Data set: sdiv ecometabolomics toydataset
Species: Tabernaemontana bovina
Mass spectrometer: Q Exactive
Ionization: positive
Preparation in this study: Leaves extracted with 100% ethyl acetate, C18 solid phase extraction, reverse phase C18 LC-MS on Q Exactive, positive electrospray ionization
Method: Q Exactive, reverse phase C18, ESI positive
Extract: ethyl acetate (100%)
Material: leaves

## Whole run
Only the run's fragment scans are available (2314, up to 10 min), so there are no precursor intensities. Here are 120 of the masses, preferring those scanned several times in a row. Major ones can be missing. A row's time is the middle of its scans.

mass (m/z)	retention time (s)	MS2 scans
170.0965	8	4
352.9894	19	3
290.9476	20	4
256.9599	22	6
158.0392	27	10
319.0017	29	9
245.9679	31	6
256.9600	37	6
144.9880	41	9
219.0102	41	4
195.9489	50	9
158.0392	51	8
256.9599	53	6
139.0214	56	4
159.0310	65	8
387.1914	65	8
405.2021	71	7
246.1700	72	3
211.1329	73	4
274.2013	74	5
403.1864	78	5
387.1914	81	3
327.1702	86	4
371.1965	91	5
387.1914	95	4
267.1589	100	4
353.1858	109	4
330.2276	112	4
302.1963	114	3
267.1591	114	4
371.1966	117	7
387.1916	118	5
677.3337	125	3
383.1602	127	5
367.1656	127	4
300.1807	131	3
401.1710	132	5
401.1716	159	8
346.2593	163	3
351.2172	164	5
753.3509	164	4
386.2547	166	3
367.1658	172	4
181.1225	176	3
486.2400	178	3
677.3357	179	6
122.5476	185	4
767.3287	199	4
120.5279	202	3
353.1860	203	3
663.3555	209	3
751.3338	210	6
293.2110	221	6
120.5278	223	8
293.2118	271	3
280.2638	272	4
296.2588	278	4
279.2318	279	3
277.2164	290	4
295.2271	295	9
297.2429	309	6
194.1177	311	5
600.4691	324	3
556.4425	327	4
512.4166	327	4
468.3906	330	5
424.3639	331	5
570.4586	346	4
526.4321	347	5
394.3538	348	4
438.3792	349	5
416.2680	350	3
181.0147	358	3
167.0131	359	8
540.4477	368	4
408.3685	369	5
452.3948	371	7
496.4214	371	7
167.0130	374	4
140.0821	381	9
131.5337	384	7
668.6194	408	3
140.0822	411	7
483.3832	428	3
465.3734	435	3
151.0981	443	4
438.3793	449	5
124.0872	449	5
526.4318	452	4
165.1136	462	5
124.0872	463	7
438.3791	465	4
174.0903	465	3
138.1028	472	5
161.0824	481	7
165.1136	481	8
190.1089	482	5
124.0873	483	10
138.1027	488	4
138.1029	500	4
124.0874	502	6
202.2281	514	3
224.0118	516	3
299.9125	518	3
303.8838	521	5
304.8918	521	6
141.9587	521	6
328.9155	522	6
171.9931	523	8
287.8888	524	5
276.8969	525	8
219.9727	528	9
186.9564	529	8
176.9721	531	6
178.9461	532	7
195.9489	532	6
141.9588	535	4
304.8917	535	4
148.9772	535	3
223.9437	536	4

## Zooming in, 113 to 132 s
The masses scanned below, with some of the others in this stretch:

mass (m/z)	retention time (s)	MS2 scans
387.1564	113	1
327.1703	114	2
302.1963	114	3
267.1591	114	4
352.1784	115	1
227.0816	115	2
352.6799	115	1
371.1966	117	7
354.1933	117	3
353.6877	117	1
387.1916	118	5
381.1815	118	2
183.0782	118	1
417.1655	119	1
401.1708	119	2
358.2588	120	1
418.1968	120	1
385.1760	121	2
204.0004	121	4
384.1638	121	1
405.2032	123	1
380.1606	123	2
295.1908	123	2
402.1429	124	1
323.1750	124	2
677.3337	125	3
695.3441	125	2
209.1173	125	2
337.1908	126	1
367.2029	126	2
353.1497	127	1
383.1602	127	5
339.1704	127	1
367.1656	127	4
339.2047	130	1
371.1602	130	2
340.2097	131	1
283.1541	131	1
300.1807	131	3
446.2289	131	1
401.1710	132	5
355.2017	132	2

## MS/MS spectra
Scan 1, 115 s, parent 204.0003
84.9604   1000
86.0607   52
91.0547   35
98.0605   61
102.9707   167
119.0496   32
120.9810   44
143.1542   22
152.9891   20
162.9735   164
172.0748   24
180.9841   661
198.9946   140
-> Likely inorganic or metal-containing ion. (p = 0.80)

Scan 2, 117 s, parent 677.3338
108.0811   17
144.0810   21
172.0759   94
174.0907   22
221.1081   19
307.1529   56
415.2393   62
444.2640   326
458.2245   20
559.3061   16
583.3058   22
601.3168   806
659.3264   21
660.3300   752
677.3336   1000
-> C40H45N4O6+; most likely C40H44N4O6 as [M+H]+. No structure assigned. This scan alone may not settle the call. (p = 0.77).
Assigned peaks:
- 677.3336 C40H45N4O6+ precursor
- 660.3300 C40H44N4O5+•
- 415.2393 C27H31N2O2+
- 172.0759 C11H10NO+
Chance of each structure for C40H44N4O6 [M+H]+:
- COc1ccc2nccc(C3OC(=O)CC4CN5CCC4CC5C(c4ccnc5ccc(OC)cc45)OC(=O)CC4CN5CCC4CC35)c2c1: 28%
- none of these: 72%

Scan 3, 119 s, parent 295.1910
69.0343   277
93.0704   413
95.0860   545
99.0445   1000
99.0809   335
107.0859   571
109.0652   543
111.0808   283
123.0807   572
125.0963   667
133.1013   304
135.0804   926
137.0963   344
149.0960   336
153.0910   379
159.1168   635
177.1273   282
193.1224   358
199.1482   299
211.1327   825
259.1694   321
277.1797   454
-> Ion formula C17H27O4+; adduct and structure open. (p = 1.00).
Assigned peaks:
- 277.1797 C17H25O3+ (loss of H2O)
- 259.1694 C17H23O2+ (loss of 2 H2O)
- 211.1327 C12H19O3+ (loss of C5H8O)
- 199.1482 C15H19+
- 193.1224 C12H17O2+
- 177.1273 C12H17O+
- 159.1168 C12H15+
- 153.0910 C9H13O2+
- 149.0960 C10H13O+
- 137.0963 C9H13O+
- 135.0804 C9H11O+
- 133.1013 C10H13+
- 125.0963 C8H13O+
- 123.0807 C8H11O+
- 111.0808 C7H11O+
- 109.0652 C7H9O+
- 107.0859 C8H11+
- 99.0809 C6H11O+
- 99.0445 C5H7O2+
- 95.0860 C7H11+
- 93.0704 C7H9+
- 69.0343 C4H5O+

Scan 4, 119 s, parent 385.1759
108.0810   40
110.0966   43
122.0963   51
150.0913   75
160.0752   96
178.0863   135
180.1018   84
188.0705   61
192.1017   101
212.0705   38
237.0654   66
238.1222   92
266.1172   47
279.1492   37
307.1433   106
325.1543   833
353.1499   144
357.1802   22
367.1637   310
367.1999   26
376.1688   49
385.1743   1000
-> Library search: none. Formula: undetermined. Mass differences fit CH4O to 353.1499, C2H4O2 to 325.1543. Low-mass fragments fit 122.0963 C8H12N+, 110.0966 C7H12N+.

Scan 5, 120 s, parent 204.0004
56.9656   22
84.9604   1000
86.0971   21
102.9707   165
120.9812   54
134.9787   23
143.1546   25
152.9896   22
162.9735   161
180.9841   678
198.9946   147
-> Likely inorganic or metal-containing ion. (p = 0.80)

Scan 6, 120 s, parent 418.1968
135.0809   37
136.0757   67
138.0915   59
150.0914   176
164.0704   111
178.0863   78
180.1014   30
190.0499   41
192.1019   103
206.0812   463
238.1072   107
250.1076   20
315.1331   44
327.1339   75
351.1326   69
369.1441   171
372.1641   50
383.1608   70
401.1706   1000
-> Tentative composition C21H28N3O6+. (p = 0.83).
Assigned peaks:
- 401.1706 C21H25N2O6+ (loss of NH3)
- 383.1608 C21H23N2O5+ (loss of H2O + NH3)
- 369.1441 C20H21N2O5+
- 327.1339 C18H19N2O4+ (loss of C3H9NO2)
- 238.1072 C12H16NO4+
- 206.0812 C11H12NO3+
- 192.1019 C11H14NO2+
- 190.0499 C10H8NO3+
- 178.0863 C10H12NO2+
- 164.0704 C9H10NO2+
- 150.0914 C9H12NO+
- 138.0915 C8H12NO+
- 136.0757 C8H10NO+

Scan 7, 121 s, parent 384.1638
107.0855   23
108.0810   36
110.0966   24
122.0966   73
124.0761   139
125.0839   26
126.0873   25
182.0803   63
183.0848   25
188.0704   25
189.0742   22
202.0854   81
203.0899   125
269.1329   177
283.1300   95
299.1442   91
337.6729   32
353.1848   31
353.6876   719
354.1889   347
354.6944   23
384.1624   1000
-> Tentative composition C21H23N2O5+. What was isolated is the M+1 isotope of that ion.

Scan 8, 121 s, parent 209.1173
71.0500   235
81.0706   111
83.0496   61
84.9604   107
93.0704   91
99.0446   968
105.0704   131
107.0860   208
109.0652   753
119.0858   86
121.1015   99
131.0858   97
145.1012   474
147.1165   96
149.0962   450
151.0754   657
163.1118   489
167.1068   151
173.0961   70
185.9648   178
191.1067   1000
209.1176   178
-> Ion formula C12H17O3+; adduct and structure open. (p = 1.00).
Assigned peaks:
- 209.1176 C12H17O3+ precursor
- 191.1067 C12H15O2+ (loss of H2O)
- 173.0961 C12H13O+ (loss of 2 H2O)
- 167.1068 C10H15O2+ (loss of C2H2O)
- 163.1118 C11H15O+ (loss of CH2O2)
- 151.0754 C9H11O2+ (loss of C3H6O)
- 149.0962 C10H13O+ (loss of C2H4O2)
- 147.1165 C11H15+ (loss of CH2O3)
- 145.1012 C11H13+ (loss of CH2O2 + H2O)
- 131.0858 C10H11+ (loss of C2H6O3)
- 121.1015 C9H13+ (loss of C3H4O3)
- 119.0858 C9H11+ (loss of C3H6O3)
- 109.0652 C7H9O+
- 107.0860 C8H11+
- 105.0704 C8H9+
- 99.0446 C5H7O2+
- 93.0704 C7H9+
- 83.0496 C5H7O+
- 81.0706 C6H9+
- 71.0500 C4H7O+

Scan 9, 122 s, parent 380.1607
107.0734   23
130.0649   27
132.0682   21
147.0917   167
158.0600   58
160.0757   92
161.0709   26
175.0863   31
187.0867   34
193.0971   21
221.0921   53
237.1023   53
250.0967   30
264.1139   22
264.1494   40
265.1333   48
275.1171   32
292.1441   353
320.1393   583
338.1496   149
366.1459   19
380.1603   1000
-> C21H22N3O4+; most likely C21H21N3O4 as [M+H]+. No structure assigned. (p = 0.93).
Assigned peaks:
- 380.1603 C21H22N3O4+ precursor
- 338.1496 C19H20N3O3+ (loss of C2H2O)
- 320.1393 C19H18N3O2+ (loss of C2H4O2)
- 292.1441 C18H18N3O+ (loss of C3H4O3)
- 265.1333 C17H17N2O+
- 264.1494 C17H18N3+
- 237.1023 C15H13N2O+
- 221.0921 C11H13N2O3+
- 187.0867 C11H11N2O+
- 175.0863 C10H11N2O+
- 161.0709 C9H9N2O+
- 160.0757 C10H10NO+
- 158.0600 C10H8NO+
- 147.0917 C9H11N2+
- 130.0649 C9H8N+

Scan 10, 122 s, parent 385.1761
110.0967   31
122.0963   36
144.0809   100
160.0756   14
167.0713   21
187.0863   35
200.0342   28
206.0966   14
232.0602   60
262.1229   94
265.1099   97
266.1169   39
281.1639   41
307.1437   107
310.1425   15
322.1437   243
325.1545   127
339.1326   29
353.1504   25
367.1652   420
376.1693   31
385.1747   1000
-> C21H25N2O5+; most likely C21H24N2O5 as [M+H]+. No structure assigned. (p = 0.95).
Assigned peaks:
- 385.1747 C21H25N2O5+ precursor
- 367.1652 C21H23N2O4+ (loss of H2O)
- 353.1504 C20H21N2O4+ (loss of CH4O)
- 325.1545 C19H21N2O3+ (loss of C2H4O2)
- 322.1437 C20H20NO3+ (loss of CH5NO2)
- 307.1437 C19H19N2O2+ (loss of C2H6O3)
- 266.1169 C17H16NO2+
- 265.1099 C17H15NO2+•
- 262.1229 C18H16NO+
- 232.0602 C12H10NO4+
- 200.0342 C11H6NO3+
- 187.0863 C11H11N2O+
- 167.0713 C9H11O3+
- 144.0809 C10H10N+
- 122.0963 C8H12N+
- 110.0967 C7H12N+

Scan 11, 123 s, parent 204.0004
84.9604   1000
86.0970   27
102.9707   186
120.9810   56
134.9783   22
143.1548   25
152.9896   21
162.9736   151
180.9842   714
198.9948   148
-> Likely inorganic or metal-containing ion. (p = 0.80)

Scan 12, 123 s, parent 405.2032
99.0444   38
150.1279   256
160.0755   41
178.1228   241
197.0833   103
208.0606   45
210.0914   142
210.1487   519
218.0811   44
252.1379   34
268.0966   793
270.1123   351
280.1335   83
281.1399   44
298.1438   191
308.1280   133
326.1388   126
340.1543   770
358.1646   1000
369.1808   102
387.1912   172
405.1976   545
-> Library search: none. Tentative formulas, best first: C21H29N2O6+, score 0.43. Low-mass fragments fit 150.1279 C10H16N+.

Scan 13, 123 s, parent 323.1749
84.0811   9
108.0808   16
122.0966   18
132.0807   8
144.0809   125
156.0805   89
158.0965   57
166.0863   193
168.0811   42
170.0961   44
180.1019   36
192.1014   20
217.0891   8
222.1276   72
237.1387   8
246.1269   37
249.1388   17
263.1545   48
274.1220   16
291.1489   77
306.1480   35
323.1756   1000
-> Ion formula C20H23N2O2+; adduct and structure open. (p = 0.99).
Assigned peaks:
- 323.1756 C20H23N2O2+ precursor
- 291.1489 C19H19N2O+ (loss of CH4O)
- 274.1220 C19H16NO+
- 263.1545 C18H19N2+ (loss of C2H4O2)
- 249.1388 C17H17N2+ (loss of C3H6O2)
- 237.1387 C16H17N2+ (loss of C4H6O2)
- 222.1276 C16H16N+
- 180.1019 C10H14NO2+
- 170.0961 C12H12N+
- 168.0811 C12H10N+
- 166.0863 C9H12NO2+
- 158.0965 C11H12N+
- 156.0805 C11H10N+
- 144.0809 C10H10N+
- 132.0807 C9H10N+
- 122.0966 C8H12N+
- 108.0808 C7H10N+
- 84.0811 C5H10N+

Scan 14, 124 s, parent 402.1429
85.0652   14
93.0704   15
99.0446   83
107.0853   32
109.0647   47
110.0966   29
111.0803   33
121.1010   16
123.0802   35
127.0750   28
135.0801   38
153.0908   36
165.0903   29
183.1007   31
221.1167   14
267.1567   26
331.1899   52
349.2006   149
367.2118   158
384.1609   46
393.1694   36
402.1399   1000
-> Appears at about the same time as scan 9, and together they fit one molecule, C21H21N3O4, as [M+H]+ there and [M+Na]+ here. Going by this scan only: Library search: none. Formula: undetermined. Low-mass fragments fit 121.1010 C9H13+, 110.0966 C7H12N+, 107.0853 C8H11+, 99.0446 C5H7O2+, 93.0704 C7H9+, 85.0652 C5H9O+.

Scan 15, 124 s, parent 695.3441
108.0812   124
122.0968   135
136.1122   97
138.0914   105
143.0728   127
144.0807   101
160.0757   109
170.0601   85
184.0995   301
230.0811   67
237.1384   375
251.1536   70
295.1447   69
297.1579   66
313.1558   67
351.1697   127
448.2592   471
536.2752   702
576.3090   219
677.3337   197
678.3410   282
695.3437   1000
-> C40H47N4O7+; most likely C40H46N4O7 as [M+H]+. No structure assigned. (p = 0.77).
Assigned peaks:
- 695.3437 C40H47N4O7+ precursor
- 678.3410 C40H46N4O6+•
- 677.3337 C40H45N4O6+ (loss of H2O)
- 576.3090 C33H42N3O6+
- 536.2752 C30H38N3O6+
- 448.2592 C27H34N3O3+
- 351.1697 C21H23N2O3+
- 313.1558 C18H21N2O3+
- 295.1447 C18H19N2O2+
- 237.1384 C16H17N2+
- 230.0811 C13H12NO3+
- 184.0995 C12H12N2+•
- 170.0601 C11H8NO+
- 160.0757 C10H10NO+
- 144.0807 C10H10N+
- 143.0728 C10H9N+•
- 138.0914 C8H12NO+
- 136.1122 C9H14N+
- 122.0968 C8H12N+
- 108.0812 C7H10N+

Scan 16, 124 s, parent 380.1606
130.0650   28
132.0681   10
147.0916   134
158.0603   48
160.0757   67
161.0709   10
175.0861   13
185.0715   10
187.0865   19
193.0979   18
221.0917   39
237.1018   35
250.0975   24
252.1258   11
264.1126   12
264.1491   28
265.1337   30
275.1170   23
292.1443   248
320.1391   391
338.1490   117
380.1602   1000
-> C21H22N3O4+; most likely C21H21N3O4 as [M+H]+. No structure assigned. (p = 0.93).
Assigned peaks:
- 380.1602 C21H22N3O4+ precursor
- 320.1391 C19H18N3O2+ (loss of C2H4O2)
- 292.1443 C18H18N3O+ (loss of C3H4O3)
- 265.1337 C17H17N2O+
- 264.1491 C17H18N3+
- 250.0975 C15H12N3O+
- 237.1018 C15H13N2O+
- 221.0917 C11H13N2O3+
- 193.0979 C10H13N2O2+
- 187.0865 C11H11N2O+
- 160.0757 C10H10NO+
- 158.0603 C10H8NO+
- 147.0916 C9H11N2+
- 130.0650 C9H8N+

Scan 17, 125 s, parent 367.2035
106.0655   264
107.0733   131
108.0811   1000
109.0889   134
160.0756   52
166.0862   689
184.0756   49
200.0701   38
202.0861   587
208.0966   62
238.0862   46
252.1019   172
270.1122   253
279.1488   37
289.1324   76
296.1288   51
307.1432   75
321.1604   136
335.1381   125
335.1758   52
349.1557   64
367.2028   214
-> [M+H]+ of C22H26N2O3; best candidate, uncertain: 16-methoxy-tabersonine, CCC12C=CCN3CCC4(C(=C(C(=O)OC)C1)Nc1cc(OC)ccc14)C32. This scan alone may not settle the call. (p = 0.58).
Assigned peaks:
- 367.2028 C22H27N2O3+ precursor
- 335.1758 C21H23N2O2+ (loss of CH4O)
- 321.1604 C20H21N2O2+ (loss of C2H6O)
- 296.1288 C18H18NO3+ (loss of C4H9N)
- 270.1122 C16H16NO3+ (loss of C6H11N)
- 252.1019 C16H14NO2+
- 238.0862 C15H12NO2+
- 208.0966 C11H14NO3+
- 202.0861 C12H12NO2+
- 184.0756 C12H10NO+
- 166.0862 C9H12NO2+
- 160.0756 C10H10NO+
- 108.0811 C7H10N+
- 107.0733 C7H9N+•
- 106.0655 C7H8N+
Chance of each structure for C22H26N2O3 [M+H]+:
- 16-methoxy-tabersonine, CCC12C=CCN3CCC4(C(=C(C(=O)OC)C1)Nc1cc(OC)ccc14)C32: 58%
- Melodinine N, CCC12C=CCN3CCC4(C(=C(C(=O)OC)C1)Nc1cc(O)c(C)cc14)C32: 4%
- none of these: 38%

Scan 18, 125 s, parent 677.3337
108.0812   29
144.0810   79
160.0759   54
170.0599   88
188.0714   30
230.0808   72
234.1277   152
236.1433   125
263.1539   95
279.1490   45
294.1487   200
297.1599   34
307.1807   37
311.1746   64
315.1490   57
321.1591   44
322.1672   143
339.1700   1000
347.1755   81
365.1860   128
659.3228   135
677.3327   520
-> Tentative composition C40H45N4O6+. (p = 0.83).
Assigned peaks:
- 677.3327 C40H45N4O6+ precursor
- 659.3228 C40H43N4O5+ (loss of H2O)
- 365.1860 C22H25N2O3+
- 347.1755 C22H23N2O2+
- 339.1700 C20H23N2O3+
- 322.1672 C17H24NO5+
- 321.1591 C20H21N2O2+
- 315.1490 C21H19N2O+
- 294.1487 C19H20NO2+
- 279.1490 C18H19N2O+
- 263.1539 C18H19N2+
- 236.1433 C17H18N+
- 234.1277 C17H16N+
- 170.0599 C11H8NO+
- 160.0759 C10H10NO+
- 144.0810 C10H10N+

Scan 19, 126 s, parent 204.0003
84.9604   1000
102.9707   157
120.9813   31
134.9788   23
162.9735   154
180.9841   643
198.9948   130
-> Likely inorganic or metal-containing ion. (p = 0.80)

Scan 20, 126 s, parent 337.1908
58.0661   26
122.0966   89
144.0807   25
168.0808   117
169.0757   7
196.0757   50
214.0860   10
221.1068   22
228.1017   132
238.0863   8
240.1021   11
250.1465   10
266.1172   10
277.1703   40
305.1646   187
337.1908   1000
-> Ion formula C21H25N2O2+; adduct and structure open. (p = 1.00). Class: Plumeran-type alkaloids.
Assigned peaks:
- 337.1908 C21H25N2O2+ precursor
- 305.1646 C20H21N2O+ (loss of CH4O)
- 277.1703 C19H21N2+ (loss of C2H4O2)
- 266.1172 C17H16NO2+ (loss of C4H9N)
- 240.1021 C15H14NO2+ (loss of C6H11N)
- 238.0863 C15H12NO2+ (loss of C6H13N)
- 228.1017 C14H14NO2+
- 221.1068 C15H13N2+
- 214.0860 C13H12NO2+
- 196.0757 C13H10NO+
- 168.0808 C12H10N+
- 144.0807 C10H10N+
- 122.0966 C8H12N+
- 58.0661 C3H8N+

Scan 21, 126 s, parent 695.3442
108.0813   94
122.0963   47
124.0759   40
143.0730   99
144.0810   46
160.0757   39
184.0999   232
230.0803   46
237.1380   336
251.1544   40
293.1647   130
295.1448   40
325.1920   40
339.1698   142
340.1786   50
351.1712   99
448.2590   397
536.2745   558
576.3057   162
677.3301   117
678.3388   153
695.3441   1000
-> C40H47N4O7+; most likely C40H46N4O7 as [M+H]+. No structure assigned. (p = 0.78).
Assigned peaks:
- 695.3441 C40H47N4O7+ precursor
- 576.3057 C33H42N3O6+
- 536.2745 C30H38N3O6+
- 448.2590 C27H34N3O3+
- 351.1712 C21H23N2O3+
- 339.1698 C20H23N2O3+
- 325.1920 C20H25N2O2+
- 295.1448 C18H19N2O2+
- 293.1647 C19H21N2O+
- 251.1544 C17H19N2+
- 237.1380 C13H19NO3+•
- 184.0999 C12H12N2+•
- 160.0757 C10H10NO+
- 144.0810 C10H10N+
- 143.0730 C10H9N+•
- 124.0759 C7H10NO+
- 122.0963 C8H12N+
- 108.0813 C7H10N+

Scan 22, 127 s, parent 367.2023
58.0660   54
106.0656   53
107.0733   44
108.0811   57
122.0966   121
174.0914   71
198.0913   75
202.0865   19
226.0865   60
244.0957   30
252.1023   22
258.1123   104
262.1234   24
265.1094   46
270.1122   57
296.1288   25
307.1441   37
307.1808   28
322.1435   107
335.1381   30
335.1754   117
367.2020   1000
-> [M+H]+ of C22H26N2O3; best candidate, uncertain: 16-methoxy-tabersonine, CCC12C=CCN3CCC4(C(=C(C(=O)OC)C1)Nc1cc(OC)ccc14)C32. (p = 0.63).
Assigned peaks:
- 367.2020 C22H27N2O3+ precursor
- 335.1754 C21H23N2O2+ (loss of CH4O)
- 322.1435 C20H20NO3+ (loss of C2H7N)
- 307.1808 C20H23N2O+ (loss of C2H4O2)
- 307.1441 C19H19N2O2+ (loss of C3H8O)
- 296.1288 C18H18NO3+ (loss of C4H9N)
- 270.1122 C16H16NO3+ (loss of C6H11N)
- 265.1094 C17H15NO2+•
- 262.1234 C18H16NO+
- 258.1123 C15H16NO3+
- 252.1023 C16H14NO2+
- 226.0865 C14H12NO2+
- 202.0865 C12H12NO2+
- 198.0913 C13H12NO+
- 174.0914 C11H12NO+
- 122.0966 C8H12N+
- 108.0811 C7H10N+
- 107.0733 C7H9N+•
- 106.0656 C7H8N+
- 58.0660 C3H8N+
Chance of each structure for C22H26N2O3 [M+H]+:
- 16-methoxy-tabersonine, CCC12C=CCN3CCC4(C(=C(C(=O)OC)C1)Nc1cc(OC)ccc14)C32: 63%
- Melodinine N, CCC12C=CCN3CCC4(C(=C(C(=O)OC)C1)Nc1cc(O)c(C)cc14)C32: 5%
- none of these: 32%

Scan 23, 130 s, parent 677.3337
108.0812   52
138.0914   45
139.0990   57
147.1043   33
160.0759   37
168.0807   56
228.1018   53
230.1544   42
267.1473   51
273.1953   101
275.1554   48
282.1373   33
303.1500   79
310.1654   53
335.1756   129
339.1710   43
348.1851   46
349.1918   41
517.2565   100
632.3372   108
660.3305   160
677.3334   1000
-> C40H45N4O6+; most likely C40H44N4O6 as [M+H]+. No structure assigned. This scan alone may not settle the call. (p = 0.77).
Assigned peaks:
- 677.3334 C40H45N4O6+ precursor
- 660.3305 C40H44N4O5+•
- 632.3372 C39H44N4O4+•
- 349.1918 C22H25N2O2+
- 348.1851 C22H24N2O2+•
- 339.1710 C20H23N2O3+
- 335.1756 C21H23N2O2+
- 310.1654 C16H24NO5+
- 303.1500 C20H19N2O+
- 282.1373 C17H18N2O2+•
- 275.1554 C19H19N2+
- 230.1544 C15H20NO+
- 228.1018 C14H14NO2+
- 168.0807 C12H10N+
- 160.0759 C10H10NO+
- 147.1043 C10H13N+•
- 139.0990 C6H11N4+
- 138.0914 C8H12NO+
- 108.0812 C7H10N+
Chance of each structure for C40H44N4O6 [M+H]+:
- COc1ccc2nccc(C3OC(=O)CC4CN5CCC4CC5C(c4ccnc5ccc(OC)cc45)OC(=O)CC4CN5CCC4CC35)c2c1: 28%
- none of these: 72%

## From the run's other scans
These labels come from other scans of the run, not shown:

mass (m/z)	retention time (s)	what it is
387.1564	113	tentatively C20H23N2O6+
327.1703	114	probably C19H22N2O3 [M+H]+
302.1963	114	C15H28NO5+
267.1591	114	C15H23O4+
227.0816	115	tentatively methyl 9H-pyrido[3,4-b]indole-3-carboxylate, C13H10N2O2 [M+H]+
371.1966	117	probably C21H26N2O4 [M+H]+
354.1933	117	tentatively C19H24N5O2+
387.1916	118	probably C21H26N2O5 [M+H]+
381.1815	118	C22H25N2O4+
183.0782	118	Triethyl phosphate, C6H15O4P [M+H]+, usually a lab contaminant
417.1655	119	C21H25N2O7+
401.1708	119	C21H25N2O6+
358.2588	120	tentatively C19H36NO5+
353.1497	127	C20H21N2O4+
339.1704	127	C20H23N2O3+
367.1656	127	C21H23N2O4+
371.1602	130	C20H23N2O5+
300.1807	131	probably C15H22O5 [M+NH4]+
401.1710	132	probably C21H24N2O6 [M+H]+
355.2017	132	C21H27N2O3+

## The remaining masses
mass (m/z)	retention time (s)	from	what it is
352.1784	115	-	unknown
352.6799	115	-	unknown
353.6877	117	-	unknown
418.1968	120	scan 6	tentatively C21H28N3O6+
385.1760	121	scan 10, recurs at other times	probably C21H24N2O5 [M+H]+ (perhaps background, or a peak's tail)
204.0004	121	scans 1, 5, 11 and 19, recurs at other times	probably an inorganic or metal-containing ion (perhaps background, or a peak's tail)
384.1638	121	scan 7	perhaps an isotope peak of C21H23N2O5+
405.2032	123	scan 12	unknown
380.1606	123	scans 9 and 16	probably C21H21N3O4 [M+H]+
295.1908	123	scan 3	C17H27O4+
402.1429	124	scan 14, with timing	probably [M+Na]+ of the molecule that gives 380.1606 (C21H21N3O4)
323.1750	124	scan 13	C20H23N2O2+
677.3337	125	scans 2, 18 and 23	probably C40H44N4O6 [M+H]+
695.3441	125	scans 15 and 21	probably C40H46N4O7 [M+H]+
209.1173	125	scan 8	C12H17O3+
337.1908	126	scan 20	C21H25N2O2+
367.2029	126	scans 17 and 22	tentatively 16-methoxy-tabersonine, C22H26N2O3 [M+H]+
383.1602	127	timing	probably [M+H-H2O]+ of the molecule that gives 401.1710 (C21H24N2O6)
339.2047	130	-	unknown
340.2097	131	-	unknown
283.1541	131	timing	probably [M+H]+ of the molecule that gives 300.1807 (C15H22O5)
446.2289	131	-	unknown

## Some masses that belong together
- At 123 s, 2 masses probably come from one molecule, C21H21N3O4: 380.1606 [M+H]+ and 402.1429 [M+Na]+.
- At 131 s, 2 masses probably come from one molecule, C15H22O5: 300.1807 [M+NH4]+ and 283.1541 [M+H]+.
- At 132 s, 2 masses probably come from one molecule, C21H24N2O6: 401.1710 [M+H]+ and 383.1602 [M+H-H2O]+.